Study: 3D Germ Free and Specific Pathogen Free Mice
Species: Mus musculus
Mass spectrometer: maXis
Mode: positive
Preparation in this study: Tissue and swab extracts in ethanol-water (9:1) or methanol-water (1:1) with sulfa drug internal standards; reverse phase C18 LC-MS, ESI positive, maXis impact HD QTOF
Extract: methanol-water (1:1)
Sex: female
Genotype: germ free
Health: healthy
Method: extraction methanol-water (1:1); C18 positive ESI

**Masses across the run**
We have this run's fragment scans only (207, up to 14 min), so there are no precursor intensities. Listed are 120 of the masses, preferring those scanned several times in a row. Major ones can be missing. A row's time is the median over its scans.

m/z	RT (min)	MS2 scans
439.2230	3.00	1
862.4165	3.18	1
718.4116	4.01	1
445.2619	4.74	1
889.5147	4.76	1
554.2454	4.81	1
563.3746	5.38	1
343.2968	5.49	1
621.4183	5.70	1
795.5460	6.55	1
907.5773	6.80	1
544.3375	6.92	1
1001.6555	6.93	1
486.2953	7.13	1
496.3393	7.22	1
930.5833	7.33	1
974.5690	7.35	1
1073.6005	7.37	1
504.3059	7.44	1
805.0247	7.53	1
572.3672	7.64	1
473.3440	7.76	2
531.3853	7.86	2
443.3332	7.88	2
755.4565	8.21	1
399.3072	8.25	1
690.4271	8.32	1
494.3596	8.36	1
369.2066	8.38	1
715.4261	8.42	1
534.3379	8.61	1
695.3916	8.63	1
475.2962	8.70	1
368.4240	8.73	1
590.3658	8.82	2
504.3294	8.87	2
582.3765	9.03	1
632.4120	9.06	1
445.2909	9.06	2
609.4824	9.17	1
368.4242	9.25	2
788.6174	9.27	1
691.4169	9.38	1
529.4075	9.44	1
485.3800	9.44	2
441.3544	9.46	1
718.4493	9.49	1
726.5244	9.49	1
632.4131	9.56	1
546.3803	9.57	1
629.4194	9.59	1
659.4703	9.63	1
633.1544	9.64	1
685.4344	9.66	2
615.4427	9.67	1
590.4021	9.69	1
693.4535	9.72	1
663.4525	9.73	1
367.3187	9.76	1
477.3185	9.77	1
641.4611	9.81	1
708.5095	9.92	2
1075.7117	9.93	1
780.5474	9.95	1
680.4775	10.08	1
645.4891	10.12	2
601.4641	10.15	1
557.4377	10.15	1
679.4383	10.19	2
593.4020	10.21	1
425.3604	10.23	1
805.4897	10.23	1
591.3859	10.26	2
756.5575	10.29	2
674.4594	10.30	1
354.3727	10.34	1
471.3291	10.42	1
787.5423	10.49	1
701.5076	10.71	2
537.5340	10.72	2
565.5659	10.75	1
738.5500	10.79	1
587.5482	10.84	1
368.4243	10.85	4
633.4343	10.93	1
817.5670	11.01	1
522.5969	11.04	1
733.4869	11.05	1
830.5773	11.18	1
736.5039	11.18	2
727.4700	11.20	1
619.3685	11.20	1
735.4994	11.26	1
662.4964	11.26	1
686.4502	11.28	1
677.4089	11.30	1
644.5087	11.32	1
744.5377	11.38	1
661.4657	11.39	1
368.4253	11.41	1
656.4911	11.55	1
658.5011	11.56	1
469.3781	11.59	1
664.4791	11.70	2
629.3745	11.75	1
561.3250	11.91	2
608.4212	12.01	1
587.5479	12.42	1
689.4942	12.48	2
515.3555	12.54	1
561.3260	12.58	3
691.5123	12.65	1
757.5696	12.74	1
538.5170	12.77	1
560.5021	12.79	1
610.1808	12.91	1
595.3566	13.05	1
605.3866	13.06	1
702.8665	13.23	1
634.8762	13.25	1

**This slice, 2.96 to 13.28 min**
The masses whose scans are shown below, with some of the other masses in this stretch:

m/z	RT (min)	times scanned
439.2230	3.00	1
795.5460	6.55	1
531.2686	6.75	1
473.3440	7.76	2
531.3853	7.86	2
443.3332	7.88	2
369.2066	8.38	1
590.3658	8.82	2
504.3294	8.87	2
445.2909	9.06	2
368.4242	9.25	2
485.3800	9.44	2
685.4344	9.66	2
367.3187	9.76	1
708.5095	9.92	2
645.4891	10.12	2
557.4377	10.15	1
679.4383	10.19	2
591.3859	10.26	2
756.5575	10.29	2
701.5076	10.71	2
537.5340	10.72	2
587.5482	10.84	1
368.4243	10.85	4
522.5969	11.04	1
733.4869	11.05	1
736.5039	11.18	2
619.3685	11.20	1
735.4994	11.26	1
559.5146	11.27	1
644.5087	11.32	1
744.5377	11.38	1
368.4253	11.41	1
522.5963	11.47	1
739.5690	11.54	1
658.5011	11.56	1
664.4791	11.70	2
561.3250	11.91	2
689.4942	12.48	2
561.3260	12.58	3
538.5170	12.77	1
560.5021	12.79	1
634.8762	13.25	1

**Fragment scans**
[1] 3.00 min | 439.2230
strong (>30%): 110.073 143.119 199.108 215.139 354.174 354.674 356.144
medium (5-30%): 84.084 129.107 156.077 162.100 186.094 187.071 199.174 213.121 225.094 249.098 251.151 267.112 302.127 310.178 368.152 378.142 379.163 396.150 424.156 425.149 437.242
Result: By mass alone: 156.077 C6H10N3O2+.

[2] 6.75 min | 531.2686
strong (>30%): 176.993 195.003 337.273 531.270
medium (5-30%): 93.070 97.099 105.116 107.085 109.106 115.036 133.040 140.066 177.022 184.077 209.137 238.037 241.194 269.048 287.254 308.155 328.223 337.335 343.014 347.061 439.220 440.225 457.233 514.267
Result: Tentative composition C24H45NaO9P+. Estimated probability 0.78.
Peak formulas, by exact mass:
m/z 93.070 C7H9+
m/z 107.085 C8H11+
m/z 115.036 C3H8NaO3+
m/z 176.993 C3H7NaO5P+
m/z 195.003 C3H9NaO6P+
m/z 241.194 C18H25+
m/z 439.220 C21H37NaO6P+ (C3H8O3 lost)
m/z 531.270 precursor

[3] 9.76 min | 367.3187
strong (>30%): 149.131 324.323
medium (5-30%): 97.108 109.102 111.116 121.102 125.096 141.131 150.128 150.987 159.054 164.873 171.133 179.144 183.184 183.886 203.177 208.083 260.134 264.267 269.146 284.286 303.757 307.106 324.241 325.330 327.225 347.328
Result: By mass alone: 150.128 C10H16N+, 121.102 C9H13+, 111.116 C8H15+, 109.102 C8H13+.

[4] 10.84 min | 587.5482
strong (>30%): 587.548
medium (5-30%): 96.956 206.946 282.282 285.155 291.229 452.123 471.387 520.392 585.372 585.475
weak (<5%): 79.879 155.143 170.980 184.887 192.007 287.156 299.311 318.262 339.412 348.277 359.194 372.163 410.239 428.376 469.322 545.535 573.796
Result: Tentative composition C36H72N2NaO2+. Another ion of the same compound would help confirm this.

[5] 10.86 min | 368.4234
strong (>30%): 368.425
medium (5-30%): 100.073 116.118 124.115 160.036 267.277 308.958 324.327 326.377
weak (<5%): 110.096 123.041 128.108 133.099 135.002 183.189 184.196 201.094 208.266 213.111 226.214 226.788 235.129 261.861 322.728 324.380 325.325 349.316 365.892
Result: Tentative composition C25H54N+. A better scan would help confirm this.

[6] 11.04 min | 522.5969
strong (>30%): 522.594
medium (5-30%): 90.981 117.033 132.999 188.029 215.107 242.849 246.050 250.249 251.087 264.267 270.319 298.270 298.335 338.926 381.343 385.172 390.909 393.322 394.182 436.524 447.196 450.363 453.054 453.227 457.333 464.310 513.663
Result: Tentative composition C36H76N+. Some main peaks are unassigned, so the spectrum may be mixed.

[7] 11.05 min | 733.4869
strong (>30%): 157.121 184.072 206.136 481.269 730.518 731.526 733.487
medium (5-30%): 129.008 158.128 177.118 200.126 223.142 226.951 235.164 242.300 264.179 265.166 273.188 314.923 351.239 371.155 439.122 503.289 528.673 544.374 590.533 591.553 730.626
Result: By mass alone: 158.128 C7H16N3O+.

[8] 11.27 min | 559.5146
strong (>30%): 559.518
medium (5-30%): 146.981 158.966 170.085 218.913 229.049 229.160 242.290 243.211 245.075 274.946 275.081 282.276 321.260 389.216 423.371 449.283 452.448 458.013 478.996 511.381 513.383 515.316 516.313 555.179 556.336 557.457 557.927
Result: Tentative composition C34H68N2NaO2+. Another ion of the same compound would help confirm this.

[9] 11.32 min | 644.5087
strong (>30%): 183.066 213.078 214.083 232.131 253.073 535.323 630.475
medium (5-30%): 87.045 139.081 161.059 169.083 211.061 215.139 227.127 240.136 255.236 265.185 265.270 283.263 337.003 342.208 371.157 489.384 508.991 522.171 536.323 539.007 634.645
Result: Tentative composition C36H70NO8+. Some main peaks are unassigned, so the spectrum may be mixed.

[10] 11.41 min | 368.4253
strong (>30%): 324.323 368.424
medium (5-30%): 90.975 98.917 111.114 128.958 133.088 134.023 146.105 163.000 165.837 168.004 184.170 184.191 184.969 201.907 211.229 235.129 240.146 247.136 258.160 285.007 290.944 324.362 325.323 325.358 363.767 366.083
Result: Tentative composition C25H54N+.

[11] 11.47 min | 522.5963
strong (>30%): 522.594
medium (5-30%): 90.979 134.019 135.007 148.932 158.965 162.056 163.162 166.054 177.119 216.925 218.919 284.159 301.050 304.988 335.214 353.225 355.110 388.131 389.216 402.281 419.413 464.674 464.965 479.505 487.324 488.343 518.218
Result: Tentative composition C36H76N+. The call may need more than this one scan. Some main peaks are unassigned, so the spectrum may be mixed.

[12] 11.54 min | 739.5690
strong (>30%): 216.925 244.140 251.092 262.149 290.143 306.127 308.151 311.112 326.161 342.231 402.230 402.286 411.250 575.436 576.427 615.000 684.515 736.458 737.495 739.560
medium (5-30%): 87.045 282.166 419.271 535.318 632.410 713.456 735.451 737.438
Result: By mass alone: 87.045 C4H7O2+.

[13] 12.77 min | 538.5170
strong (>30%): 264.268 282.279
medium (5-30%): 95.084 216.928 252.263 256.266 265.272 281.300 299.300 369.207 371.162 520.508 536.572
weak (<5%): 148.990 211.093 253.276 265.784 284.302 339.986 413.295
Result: Cer 18:1;O2/16:0, C34H67NO3, [M+H]+; ceramide by its class-specific fragments. Double-bond positions are not determined.
Peak formulas, by exact mass:
m/z 264.268 C18H34N+
m/z 282.279 C18H36NO+
m/z 520.508 C34H66NO2+ (H2O lost)

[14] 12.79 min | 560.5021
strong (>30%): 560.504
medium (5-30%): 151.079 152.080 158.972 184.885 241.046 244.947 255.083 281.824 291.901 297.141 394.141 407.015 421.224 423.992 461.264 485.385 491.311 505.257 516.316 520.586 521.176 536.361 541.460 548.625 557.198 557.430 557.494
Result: Appears at about the same time as scan 13, and the two masses fit one molecule, C34H67NO3, as [M+H]+ there and [M+Na]+ here. That would make the ion C34H67NNaO3+.

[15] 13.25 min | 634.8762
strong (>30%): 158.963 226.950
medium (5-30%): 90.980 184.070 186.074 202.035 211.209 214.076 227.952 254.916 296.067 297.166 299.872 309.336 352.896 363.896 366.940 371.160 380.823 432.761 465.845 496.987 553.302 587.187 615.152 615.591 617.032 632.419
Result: Reads as salt cluster ion. A better scan would help confirm this. Estimated probability 0.78.

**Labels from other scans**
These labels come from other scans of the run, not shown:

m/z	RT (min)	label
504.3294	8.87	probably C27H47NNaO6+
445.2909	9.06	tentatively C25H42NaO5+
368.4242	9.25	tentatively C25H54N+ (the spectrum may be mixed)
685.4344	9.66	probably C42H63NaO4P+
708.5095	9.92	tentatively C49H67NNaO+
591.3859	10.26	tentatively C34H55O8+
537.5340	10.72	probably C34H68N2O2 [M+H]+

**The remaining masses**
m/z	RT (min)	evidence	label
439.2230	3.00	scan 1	unknown
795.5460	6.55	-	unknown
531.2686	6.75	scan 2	tentatively C24H45NaO9P+
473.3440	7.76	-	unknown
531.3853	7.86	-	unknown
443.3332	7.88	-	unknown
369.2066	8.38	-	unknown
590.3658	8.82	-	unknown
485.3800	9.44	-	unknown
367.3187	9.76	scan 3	unknown
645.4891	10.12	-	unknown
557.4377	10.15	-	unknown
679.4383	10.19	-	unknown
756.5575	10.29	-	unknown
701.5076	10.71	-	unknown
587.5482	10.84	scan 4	tentatively C36H72N2NaO2+
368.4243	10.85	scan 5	tentatively C25H54N+
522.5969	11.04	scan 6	tentatively C36H76N+ (the spectrum may be mixed)
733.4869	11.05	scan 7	unknown
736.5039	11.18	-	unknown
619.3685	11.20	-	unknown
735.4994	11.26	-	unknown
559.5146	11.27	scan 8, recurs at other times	tentatively C34H68N2NaO2+ (perhaps background, or a peak's tail)
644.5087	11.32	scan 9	tentatively C36H70NO8+ (the spectrum may be mixed)
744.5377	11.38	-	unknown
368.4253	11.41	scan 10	tentatively C25H54N+
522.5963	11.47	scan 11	tentatively C36H76N+ (the spectrum may be mixed)
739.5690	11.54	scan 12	unknown
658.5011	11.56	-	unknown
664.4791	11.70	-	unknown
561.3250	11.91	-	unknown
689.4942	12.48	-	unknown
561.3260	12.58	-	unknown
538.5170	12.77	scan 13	Cer 18:1;O2/16:0, C34H67NO3 [M+H]+
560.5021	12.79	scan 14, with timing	probably [M+Na]+ of the molecule that gives 538.5170 (Cer 18:1;O2/16:0)
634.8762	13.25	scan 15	probably a salt cluster ion

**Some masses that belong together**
- At 12.77 min, 2 masses probably come from one molecule, Cer 18:1;O2/16:0 (C34H67NO3): 538.5170 [M+H]+ and 560.5021 [M+Na]+.